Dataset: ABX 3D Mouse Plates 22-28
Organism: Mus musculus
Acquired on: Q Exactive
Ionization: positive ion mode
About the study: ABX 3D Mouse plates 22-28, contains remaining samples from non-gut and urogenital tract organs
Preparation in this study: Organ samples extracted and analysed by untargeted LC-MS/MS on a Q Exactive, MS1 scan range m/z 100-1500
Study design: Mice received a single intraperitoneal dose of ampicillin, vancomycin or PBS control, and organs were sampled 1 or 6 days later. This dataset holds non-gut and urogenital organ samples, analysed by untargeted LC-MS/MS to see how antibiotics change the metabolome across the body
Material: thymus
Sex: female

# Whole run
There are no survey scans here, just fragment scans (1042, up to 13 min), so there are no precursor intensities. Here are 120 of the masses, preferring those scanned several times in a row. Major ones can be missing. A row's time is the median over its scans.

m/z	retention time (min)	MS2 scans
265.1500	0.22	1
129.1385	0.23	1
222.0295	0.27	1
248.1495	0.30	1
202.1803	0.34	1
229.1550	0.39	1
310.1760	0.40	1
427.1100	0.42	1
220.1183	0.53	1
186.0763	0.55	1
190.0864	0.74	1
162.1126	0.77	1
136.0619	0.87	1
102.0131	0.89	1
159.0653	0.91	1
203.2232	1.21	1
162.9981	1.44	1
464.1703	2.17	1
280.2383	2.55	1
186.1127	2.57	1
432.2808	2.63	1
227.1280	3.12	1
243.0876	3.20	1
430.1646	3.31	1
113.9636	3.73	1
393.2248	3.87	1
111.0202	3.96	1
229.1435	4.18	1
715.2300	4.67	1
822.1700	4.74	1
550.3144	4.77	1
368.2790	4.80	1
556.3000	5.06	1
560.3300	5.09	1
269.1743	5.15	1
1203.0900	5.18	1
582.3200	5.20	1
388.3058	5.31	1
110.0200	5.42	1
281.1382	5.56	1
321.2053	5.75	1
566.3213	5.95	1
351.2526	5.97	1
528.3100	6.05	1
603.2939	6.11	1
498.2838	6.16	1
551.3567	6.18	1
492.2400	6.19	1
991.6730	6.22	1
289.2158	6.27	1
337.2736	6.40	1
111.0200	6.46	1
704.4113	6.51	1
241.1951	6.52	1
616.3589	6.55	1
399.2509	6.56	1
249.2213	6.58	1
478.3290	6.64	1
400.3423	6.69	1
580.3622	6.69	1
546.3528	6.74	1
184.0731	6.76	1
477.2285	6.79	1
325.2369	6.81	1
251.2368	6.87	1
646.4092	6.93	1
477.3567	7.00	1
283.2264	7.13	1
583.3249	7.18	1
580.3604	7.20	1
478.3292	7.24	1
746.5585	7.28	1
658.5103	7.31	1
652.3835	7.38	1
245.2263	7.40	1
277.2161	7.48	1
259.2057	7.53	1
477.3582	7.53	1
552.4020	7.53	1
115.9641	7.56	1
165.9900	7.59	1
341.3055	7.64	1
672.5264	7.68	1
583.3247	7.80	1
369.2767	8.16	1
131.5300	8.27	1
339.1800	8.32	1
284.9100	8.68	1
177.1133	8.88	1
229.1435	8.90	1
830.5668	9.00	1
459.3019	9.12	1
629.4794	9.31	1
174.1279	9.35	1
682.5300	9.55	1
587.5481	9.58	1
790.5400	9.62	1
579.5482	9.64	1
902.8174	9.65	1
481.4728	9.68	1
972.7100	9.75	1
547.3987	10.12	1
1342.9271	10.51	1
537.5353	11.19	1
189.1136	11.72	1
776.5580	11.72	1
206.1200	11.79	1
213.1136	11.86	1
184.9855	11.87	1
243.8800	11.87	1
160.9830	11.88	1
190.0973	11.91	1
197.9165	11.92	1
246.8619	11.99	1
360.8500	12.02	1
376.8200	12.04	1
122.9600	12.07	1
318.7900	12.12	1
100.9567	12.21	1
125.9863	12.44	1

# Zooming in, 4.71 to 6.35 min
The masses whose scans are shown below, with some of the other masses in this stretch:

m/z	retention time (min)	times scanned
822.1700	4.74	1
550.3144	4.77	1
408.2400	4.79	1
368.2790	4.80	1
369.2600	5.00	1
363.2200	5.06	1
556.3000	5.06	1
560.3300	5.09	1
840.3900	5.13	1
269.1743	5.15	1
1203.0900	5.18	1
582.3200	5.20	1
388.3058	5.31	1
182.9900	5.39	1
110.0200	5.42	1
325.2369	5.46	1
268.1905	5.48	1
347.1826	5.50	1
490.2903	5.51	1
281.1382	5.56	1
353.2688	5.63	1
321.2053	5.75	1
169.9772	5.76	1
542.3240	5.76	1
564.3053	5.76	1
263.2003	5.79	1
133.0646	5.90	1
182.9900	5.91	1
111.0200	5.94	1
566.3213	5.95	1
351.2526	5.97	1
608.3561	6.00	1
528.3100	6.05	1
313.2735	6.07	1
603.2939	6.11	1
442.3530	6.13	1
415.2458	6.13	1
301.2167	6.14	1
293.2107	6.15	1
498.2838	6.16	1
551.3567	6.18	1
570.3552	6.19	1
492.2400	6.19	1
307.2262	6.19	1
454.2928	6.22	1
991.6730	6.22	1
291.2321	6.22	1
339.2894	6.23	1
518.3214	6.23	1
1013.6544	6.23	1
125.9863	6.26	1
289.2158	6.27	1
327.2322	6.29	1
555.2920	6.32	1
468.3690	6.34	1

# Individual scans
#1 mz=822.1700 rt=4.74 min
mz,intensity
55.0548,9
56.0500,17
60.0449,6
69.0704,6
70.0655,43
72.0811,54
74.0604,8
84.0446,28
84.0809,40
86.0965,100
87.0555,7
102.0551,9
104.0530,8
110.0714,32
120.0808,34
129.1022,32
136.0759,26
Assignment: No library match. Formula: undetermined. Fragments with one fitting formula: 136.0759 C8H10NO+, 120.0808 C8H10N+, 110.0714 C5H8N3+, 102.0551 C4H8NO2+, 87.0555 C3H7N2O+, 86.0965 C5H12N+, 84.0809 C5H10N+, 84.0446 C4H6NO+, 74.0604 C3H8NO+, 72.0811 C4H10N+, 70.0655 C4H8N+, 69.0704 C5H9+, 60.0449 C2H6NO+, 56.0500 C3H6N+, 55.0548 C4H7+.

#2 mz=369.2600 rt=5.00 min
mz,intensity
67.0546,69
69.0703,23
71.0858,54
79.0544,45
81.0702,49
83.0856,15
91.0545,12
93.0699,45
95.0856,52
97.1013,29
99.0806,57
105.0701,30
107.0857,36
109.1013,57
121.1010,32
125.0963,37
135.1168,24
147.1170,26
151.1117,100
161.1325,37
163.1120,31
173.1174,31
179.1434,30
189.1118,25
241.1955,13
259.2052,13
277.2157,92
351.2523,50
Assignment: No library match. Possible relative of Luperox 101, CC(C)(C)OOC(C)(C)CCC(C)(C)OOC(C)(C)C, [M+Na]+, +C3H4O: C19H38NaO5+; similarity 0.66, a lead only. Formula candidates: C19H38NaO5+ 0.11. Fragments with one fitting formula: 173.1174 C9H17O3+, 163.1120 C11H15O+, 161.1325 C12H17+, 151.1117 C10H15O+, 147.1170 C11H15+, 135.1168 C10H15+, 125.0963 C8H13O+, 121.1010 C9H13+, 109.1013 C8H13+, 107.0857 C8H11+, 105.0701 C8H9+, 99.0806 C6H11O+, 97.1013 C7H13+, 95.0856 C7H11+, 93.0699 C7H9+, 91.0545 C7H7+, 83.0856 C6H11+, 81.0702 C6H9+, 79.0544 C6H7+, 71.0858 C5H11+, 69.0703 C5H9+, 67.0546 C5H7+.

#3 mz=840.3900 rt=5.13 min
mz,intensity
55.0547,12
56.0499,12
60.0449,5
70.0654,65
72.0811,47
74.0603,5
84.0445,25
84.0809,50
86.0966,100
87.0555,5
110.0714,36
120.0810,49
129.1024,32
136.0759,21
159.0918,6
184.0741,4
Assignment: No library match. Formula: undetermined. Fragments with one fitting formula: 159.0918 C10H11N2+, 136.0759 C8H10NO+, 129.1024 C6H13N2O+, 120.0810 C8H10N+, 110.0714 C5H8N3+, 86.0966 C5H12N+, 84.0809 C5H10N+, 84.0445 C4H6NO+, 74.0603 C3H8NO+, 72.0811 C4H10N+, 70.0654 C4H8N+, 56.0499 C3H6N+, 55.0547 C4H7+.

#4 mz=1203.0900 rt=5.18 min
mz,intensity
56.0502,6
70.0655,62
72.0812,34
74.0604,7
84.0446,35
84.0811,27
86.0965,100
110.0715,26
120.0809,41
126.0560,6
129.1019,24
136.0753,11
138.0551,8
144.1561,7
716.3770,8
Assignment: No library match. Formula: undetermined. Fragments with one fitting formula: 138.0551 C7H8NO2+, 120.0809 C8H10N+, 110.0715 C5H8N3+, 86.0965 C5H12N+, 84.0811 C5H10N+, 84.0446 C4H6NO+, 74.0604 C3H8NO+, 72.0812 C4H10N+, 70.0655 C4H8N+, 56.0502 C3H6N+.

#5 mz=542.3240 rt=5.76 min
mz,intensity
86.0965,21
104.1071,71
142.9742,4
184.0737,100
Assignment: Likely the lipid LPC 20:5 (C28H48NO7P, [M+H]+). Estimated probability 0.81.
Annotated peaks: 184.0737 = C5H15NO4P+ | 142.9742 = CH4O6P+ | 104.1071 = C5H14NO+ | 86.0965 = C5H12N+

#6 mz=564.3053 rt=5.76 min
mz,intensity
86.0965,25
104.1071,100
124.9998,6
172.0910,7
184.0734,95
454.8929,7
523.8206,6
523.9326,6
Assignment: Appears at about the same time as scan 5, and together they fit one molecule, C28H48NO7P, as [M+H]+ there and [M+Na]+ here. The ion is then C28H48NNaO7P+.
Annotated peaks: 104.1071 = C5H14NO+ | 86.0965 = C5H12N+

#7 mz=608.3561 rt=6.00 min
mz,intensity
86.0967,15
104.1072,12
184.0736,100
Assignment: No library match. Formula candidates: C34H51NNaO7+ 0.18. Fragments with one fitting formula: 104.1072 C5H14NO+, 86.0967 C5H12N+.

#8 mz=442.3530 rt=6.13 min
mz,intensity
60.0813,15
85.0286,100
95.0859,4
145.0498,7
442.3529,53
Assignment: Fragments are those of a acylcarnitine. Mass fits CAR 18:1;O, C25H47NO5, as [M+H]+.
Annotated peaks: 442.3529 = C25H48NO5+ (precursor) | 145.0498 = C6H9O4+ | 95.0859 = C7H11+ | 85.0286 = C4H5O2+ | 60.0813 = C3H10N+

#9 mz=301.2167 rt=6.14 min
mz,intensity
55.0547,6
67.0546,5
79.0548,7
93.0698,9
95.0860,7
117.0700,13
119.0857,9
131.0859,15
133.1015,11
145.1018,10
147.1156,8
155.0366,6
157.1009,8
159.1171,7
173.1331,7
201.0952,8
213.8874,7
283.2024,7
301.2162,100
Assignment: Composition C20H29O2+; not identified further. Estimated probability 1.00.
Annotated peaks: 301.2162 = C20H29O2+ (precursor) | 173.1331 = C13H17+ | 159.1171 = C12H15+ | 157.1009 = C12H13+ | 145.1018 = C11H13+ | 133.1015 = C10H13+ | 131.0859 = C10H11+ | 119.0857 = C9H11+ | 117.0700 = C9H9+ | 95.0860 = C7H11+ | 93.0698 = C7H9+ | 79.0548 = C6H7+ | 67.0546 = C5H7+ | 55.0547 = C4H7+

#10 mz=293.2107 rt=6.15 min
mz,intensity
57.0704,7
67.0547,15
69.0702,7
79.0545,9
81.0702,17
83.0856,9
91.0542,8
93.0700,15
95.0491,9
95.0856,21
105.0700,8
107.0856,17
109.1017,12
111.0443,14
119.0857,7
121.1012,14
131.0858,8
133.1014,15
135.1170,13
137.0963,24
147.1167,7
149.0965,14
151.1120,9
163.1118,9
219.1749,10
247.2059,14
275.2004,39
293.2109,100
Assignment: Composition C18H29O3+; not identified further. Estimated probability 1.00.
Annotated peaks: 293.2109 = C18H29O3+ (precursor) | 275.2004 = C18H27O2+ (loss of H2O) | 247.2059 = C17H27O+ (loss of CH2O2) | 219.1749 = C15H23O+ (loss of C3H6O2) | 163.1118 = C11H15O+ | 151.1120 = C10H15O+ | 149.0965 = C10H13O+ | 147.1167 = C11H15+ | 137.0963 = C9H13O+ | 135.1170 = C10H15+ | 133.1014 = C10H13+ | 131.0858 = C10H11+ | 121.1012 = C9H13+ | 119.0857 = C9H11+ | 111.0443 = C6H7O2+ | 109.1017 = C8H13+ | 107.0856 = C8H11+ | 105.0700 = C8H9+ | 95.0856 = C7H11+ | 95.0491 = C6H7O+ | 93.0700 = C7H9+ | 91.0542 = C7H7+ | 83.0856 = C6H11+ | 81.0702 = C6H9+ | 79.0545 = C6H7+ | 69.0702 = C5H9+ | 67.0547 = C5H7+ | 57.0704 = C4H9+

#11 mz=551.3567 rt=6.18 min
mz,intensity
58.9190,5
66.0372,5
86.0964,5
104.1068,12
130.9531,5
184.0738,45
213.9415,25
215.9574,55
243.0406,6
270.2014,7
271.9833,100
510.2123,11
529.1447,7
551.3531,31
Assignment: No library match. Formula: undetermined. Fragments with one fitting formula: 104.1068 C5H14NO+, 86.0964 C5H12N+.

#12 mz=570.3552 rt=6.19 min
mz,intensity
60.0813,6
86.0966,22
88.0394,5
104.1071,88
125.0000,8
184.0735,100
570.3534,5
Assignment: Fragments are those of a lysophosphatidylcholine. Mass fits LPC 22:5, C30H52NO7P, as [M+H]+.
Annotated peaks: 570.3534 = C30H53NO7P+ (precursor) | 184.0735 = C5H15NO4P+ | 125.0000 = C2H6O4P+ | 104.1071 = C5H14NO+ | 88.0394 = C3H6NO2+ | 86.0966 = C5H12N+ | 60.0813 = C3H10N+

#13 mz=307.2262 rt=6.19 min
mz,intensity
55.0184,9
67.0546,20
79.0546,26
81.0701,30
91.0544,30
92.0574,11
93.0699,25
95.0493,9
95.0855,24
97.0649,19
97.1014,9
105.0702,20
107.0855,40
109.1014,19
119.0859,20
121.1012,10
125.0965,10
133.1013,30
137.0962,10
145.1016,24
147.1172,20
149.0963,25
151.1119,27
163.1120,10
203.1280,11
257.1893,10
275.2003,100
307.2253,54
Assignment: Composition C19H31O3+; not identified further. Estimated probability 1.00.
Ranked candidates for C19H30O3 [M+H]+: CCC=CCC1C(=O)C=CC1CCCCCCCC(=O)OC, p=0.10 | other, p=0.90
Annotated peaks: 307.2253 = C19H31O3+ (precursor) | 275.2003 = C18H27O2+ (loss of CH4O) | 257.1893 = C18H25O+ | 163.1120 = C11H15O+ | 151.1119 = C10H15O+ | 149.0963 = C10H13O+ | 147.1172 = C11H15+ | 145.1016 = C11H13+ | 137.0962 = C9H13O+ | 133.1013 = C10H13+ | 125.0965 = C8H13O+ | 121.1012 = C9H13+ | 119.0859 = C9H11+ | 109.1014 = C8H13+ | 107.0855 = C8H11+ | 105.0702 = C8H9+ | 97.1014 = C7H13+ | 97.0649 = C6H9O+ | 95.0855 = C7H11+ | 95.0493 = C6H7O+ | 93.0699 = C7H9+ | 91.0544 = C7H7+ | 81.0701 = C6H9+ | 79.0546 = C6H7+ | 67.0546 = C5H7+ | 55.0184 = C3H3O+

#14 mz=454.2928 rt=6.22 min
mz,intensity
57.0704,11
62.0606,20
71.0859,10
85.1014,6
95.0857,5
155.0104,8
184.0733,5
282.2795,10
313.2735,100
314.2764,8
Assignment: Composition C21H45NO7P+; not identified further. Estimated probability 1.00.
Annotated peaks: 313.2735 = C19H37O3+ | 282.2795 = C18H36NO+ | 184.0733 = C5H15NO4P+ | 155.0104 = C3H8O5P+ | 95.0857 = C7H11+ | 85.1014 = C6H13+ | 71.0859 = C5H11+ | 62.0606 = C2H8NO+ | 57.0704 = C4H9+

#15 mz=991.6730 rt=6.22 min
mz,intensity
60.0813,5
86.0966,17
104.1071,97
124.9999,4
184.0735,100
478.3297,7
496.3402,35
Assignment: Composition C48H101N2O14P2+; not identified further. Estimated probability 0.98.
Annotated peaks: 496.3402 = C24H51NO7P+ | 478.3297 = C24H49NO6P+ | 184.0735 = C5H15NO4P+ | 124.9999 = C2H6O4P+ | 104.1071 = C5H14NO+ | 86.0966 = C5H12N+ | 60.0813 = C3H10N+

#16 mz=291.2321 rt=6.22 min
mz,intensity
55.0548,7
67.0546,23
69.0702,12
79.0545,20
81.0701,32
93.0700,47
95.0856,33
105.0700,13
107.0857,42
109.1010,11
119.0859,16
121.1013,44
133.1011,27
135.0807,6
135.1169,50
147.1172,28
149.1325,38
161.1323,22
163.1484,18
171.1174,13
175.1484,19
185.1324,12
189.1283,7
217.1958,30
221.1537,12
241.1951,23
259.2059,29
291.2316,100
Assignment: Composition C19H31O2+; not identified further. Estimated probability 1.00.
Annotated peaks: 291.2316 = C19H31O2+ (precursor) | 259.2059 = C18H27O+ (loss of CH4O) | 241.1951 = C18H25+ | 221.1537 = C14H21O2+ (loss of C5H10) | 217.1958 = C16H25+ (loss of C3H6O2) | 189.1283 = C13H17O+ | 175.1484 = C13H19+ | 163.1484 = C12H19+ | 161.1323 = C12H17+ | 149.1325 = C11H17+ | 147.1172 = C11H15+ | 135.1169 = C10H15+ | 135.0807 = C9H11O+ | 133.1011 = C10H13+ | 121.1013 = C9H13+ | 119.0859 = C9H11+ | 109.1010 = C8H13+ | 107.0857 = C8H11+ | 105.0700 = C8H9+ | 95.0856 = C7H11+ | 93.0700 = C7H9+ | 81.0701 = C6H9+ | 79.0545 = C6H7+ | 69.0702 = C5H9+ | 67.0546 = C5H7+ | 55.0548 = C4H7+

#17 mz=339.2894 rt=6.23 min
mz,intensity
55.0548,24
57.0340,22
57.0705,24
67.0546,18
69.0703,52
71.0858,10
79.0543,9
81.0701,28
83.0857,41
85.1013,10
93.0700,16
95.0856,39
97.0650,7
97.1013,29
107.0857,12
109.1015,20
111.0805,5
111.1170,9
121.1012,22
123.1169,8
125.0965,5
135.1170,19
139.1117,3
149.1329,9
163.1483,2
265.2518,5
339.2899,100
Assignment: Ion C21H39O3+, likely [M+H-H2O]+ of C21H40O4; structure open. Estimated probability 0.98.
Annotated peaks: 339.2899 = C21H39O3+ (precursor) | 265.2518 = C18H33O+ (loss of C3H6O2) | 163.1483 = C12H19+ | 149.1329 = C11H17+ | 139.1117 = C9H15O+ | 135.1170 = C10H15+ | 125.0965 = C8H13O+ | 123.1169 = C9H15+ | 121.1012 = C9H13+ | 111.1170 = C8H15+ | 111.0805 = C7H11O+ | 109.1015 = C8H13+ | 107.0857 = C8H11+ | 97.1013 = C7H13+ | 97.0650 = C6H9O+ | 95.0856 = C7H11+ | 93.0700 = C7H9+ | 85.1013 = C6H13+ | 83.0857 = C6H11+ | 81.0701 = C6H9+ | 79.0543 = C6H7+ | 71.0858 = C5H11+ | 69.0703 = C5H9+ | 67.0546 = C5H7+ | 57.0705 = C4H9+ | 57.0340 = C3H5O+ | 55.0548 = C4H7+

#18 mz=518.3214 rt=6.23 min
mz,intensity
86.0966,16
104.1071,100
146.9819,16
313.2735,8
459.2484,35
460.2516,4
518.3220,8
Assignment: C24H50NO7P, seen as [M+Na]+: LPC 16:0.
Annotated peaks: 518.3220 = C24H50NNaO7P+ (precursor) | 459.2484 = C21H41NaO7P+ (loss of C3H9N) | 313.2735 = C19H37O3+ | 146.9819 = C2H5NaO4P+ | 104.1071 = C5H14NO+ | 86.0966 = C5H12N+

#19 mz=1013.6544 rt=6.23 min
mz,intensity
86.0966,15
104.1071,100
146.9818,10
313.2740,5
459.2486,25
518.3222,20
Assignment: Elutes with scan 18, and together they fit one molecule, C24H50NO7P, as [M+Na]+ there and [2M+Na]+ here. The ion is then C48H100N2NaO14P2+.
Annotated peaks: 146.9818 = C2H5NaO4P+ | 104.1071 = C5H14NO+ | 86.0966 = C5H12N+

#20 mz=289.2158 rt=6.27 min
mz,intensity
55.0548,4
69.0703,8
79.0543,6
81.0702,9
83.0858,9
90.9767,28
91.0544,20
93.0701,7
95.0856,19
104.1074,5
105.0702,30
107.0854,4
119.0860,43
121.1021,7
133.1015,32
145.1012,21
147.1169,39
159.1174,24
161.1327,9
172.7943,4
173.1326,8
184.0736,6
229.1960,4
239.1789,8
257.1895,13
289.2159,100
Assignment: Composition C19H29O2+; not identified further. Estimated probability 1.00.
Annotated peaks: 289.2159 = C19H29O2+ (precursor) | 257.1895 = C18H25O+ (loss of CH4O) | 239.1789 = C18H23+ | 229.1960 = C17H25+ (loss of C2H4O2) | 173.1326 = C13H17+ | 161.1327 = C12H17+ | 159.1174 = C12H15+ | 147.1169 = C11H15+ | 145.1012 = C11H13+ | 133.1015 = C10H13+ | 121.1021 = C9H13+ | 119.0860 = C9H11+ | 107.0854 = C8H11+ | 105.0702 = C8H9+ | 95.0856 = C7H11+ | 93.0701 = C7H9+ | 91.0544 = C7H7+ | 83.0858 = C6H11+ | 81.0702 = C6H9+ | 79.0543 = C6H7+ | 69.0703 = C5H9+ | 55.0548 = C4H7+

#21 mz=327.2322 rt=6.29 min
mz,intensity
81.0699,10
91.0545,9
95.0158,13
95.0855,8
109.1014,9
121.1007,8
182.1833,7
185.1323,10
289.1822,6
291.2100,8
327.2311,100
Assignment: Tentative composition C22H31O2+. Estimated probability 0.50.
Annotated peaks: 327.2311 = C22H31O2+ (precursor) | 291.2100 = C22H27+ (loss of 2 H2O) | 185.1323 = C14H17+ | 121.1007 = C9H13+ | 109.1014 = C8H13+ | 95.0855 = C7H11+ | 91.0545 = C7H7+ | 81.0699 = C6H9+

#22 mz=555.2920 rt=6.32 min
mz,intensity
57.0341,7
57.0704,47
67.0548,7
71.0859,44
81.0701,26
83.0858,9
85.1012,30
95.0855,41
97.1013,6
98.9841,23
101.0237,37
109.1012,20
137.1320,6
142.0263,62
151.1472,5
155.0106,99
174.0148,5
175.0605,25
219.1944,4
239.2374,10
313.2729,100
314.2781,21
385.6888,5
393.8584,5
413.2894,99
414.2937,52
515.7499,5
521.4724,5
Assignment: Likely the lipid LPI 16:0 (C25H49O12P, [M+H-H2O]+). A better scan would help confirm this. Estimated probability 0.72.
Annotated peaks: 413.2894 = C23H41O6+ | 313.2729 = C19H37O3+ | 239.2374 = C16H31O+ | 175.0605 = C7H11O5+ | 155.0106 = C3H8O5P+ | 142.0263 = C6H6O4+• | 137.1320 = C10H17+ | 109.1012 = C8H13+ | 101.0237 = C4H5O3+ | 98.9841 = H4O4P+ | 97.1013 = C7H13+ | 95.0855 = C7H11+ | 85.1012 = C6H13+ | 83.0858 = C6H11+ | 81.0701 = C6H9+ | 71.0859 = C5H11+ | 67.0548 = C5H7+ | 57.0704 = C4H9+ | 57.0341 = C3H5O+

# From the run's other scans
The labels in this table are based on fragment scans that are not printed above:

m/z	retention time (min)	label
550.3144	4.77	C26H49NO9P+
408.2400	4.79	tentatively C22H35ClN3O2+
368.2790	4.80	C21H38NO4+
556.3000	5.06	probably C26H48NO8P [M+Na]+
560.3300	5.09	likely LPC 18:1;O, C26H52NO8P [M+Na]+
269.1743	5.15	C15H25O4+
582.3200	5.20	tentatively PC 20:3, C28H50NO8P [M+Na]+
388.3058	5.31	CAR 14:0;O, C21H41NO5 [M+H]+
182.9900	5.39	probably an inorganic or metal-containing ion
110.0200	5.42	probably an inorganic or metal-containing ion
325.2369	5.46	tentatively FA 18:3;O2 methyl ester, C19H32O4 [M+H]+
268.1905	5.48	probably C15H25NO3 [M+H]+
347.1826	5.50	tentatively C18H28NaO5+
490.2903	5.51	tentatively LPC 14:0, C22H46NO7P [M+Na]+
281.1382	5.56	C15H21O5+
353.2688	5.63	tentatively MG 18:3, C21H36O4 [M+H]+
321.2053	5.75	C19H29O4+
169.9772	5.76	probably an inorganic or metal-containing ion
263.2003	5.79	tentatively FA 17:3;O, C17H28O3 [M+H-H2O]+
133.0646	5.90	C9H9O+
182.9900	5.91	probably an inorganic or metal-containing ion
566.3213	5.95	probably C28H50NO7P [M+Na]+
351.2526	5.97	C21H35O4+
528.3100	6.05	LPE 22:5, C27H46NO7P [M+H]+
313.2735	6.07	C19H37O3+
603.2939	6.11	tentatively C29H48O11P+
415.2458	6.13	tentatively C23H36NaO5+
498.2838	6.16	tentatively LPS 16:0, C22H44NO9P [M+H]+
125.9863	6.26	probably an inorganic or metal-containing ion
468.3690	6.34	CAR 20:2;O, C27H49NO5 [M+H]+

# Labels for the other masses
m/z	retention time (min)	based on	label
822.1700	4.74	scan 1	unknown
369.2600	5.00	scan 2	unknown
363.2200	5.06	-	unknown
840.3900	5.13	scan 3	unknown
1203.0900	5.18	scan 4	unknown
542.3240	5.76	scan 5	likely LPC 20:5, C28H48NO7P [M+H]+
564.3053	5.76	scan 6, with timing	probably [M+Na]+ of the molecule that gives 542.3240 (likely LPC 20:5)
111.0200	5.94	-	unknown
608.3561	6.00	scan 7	unknown
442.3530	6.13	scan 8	CAR 18:1;O, C25H47NO5 [M+H]+
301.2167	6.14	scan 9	C20H29O2+
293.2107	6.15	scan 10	C18H29O3+
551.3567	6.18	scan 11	unknown
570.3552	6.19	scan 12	LPC 22:5, C30H52NO7P [M+H]+
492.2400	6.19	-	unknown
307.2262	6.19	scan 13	C19H31O3+
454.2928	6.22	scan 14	C21H45NO7P+
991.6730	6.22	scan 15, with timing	probably [2M+H]+ of the molecule that gives 518.3214 (putatively LPC 16:0)
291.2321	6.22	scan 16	C19H31O2+
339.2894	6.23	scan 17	probably C21H40O4 [M+H-H2O]+
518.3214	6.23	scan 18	putatively LPC 16:0, C24H50NO7P [M+Na]+
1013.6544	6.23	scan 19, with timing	probably [2M+Na]+ of the molecule that gives 518.3214 (putatively LPC 16:0)
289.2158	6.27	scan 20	C19H29O2+
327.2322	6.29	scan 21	tentatively C22H31O2+
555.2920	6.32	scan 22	likely LPI 16:0, C25H49O12P [M+H-H2O]+

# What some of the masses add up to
- At 5.76 min, 2 masses probably come from one molecule, likely LPC 20:5 (C28H48NO7P): 542.3240 [M+H]+ and 564.3053 [M+Na]+.
- At 6.23 min, 3 masses probably come from one molecule, putatively LPC 16:0 (C24H50NO7P): 518.3214 [M+Na]+, 991.6730 [2M+H]+ and 1013.6544 [2M+Na]+.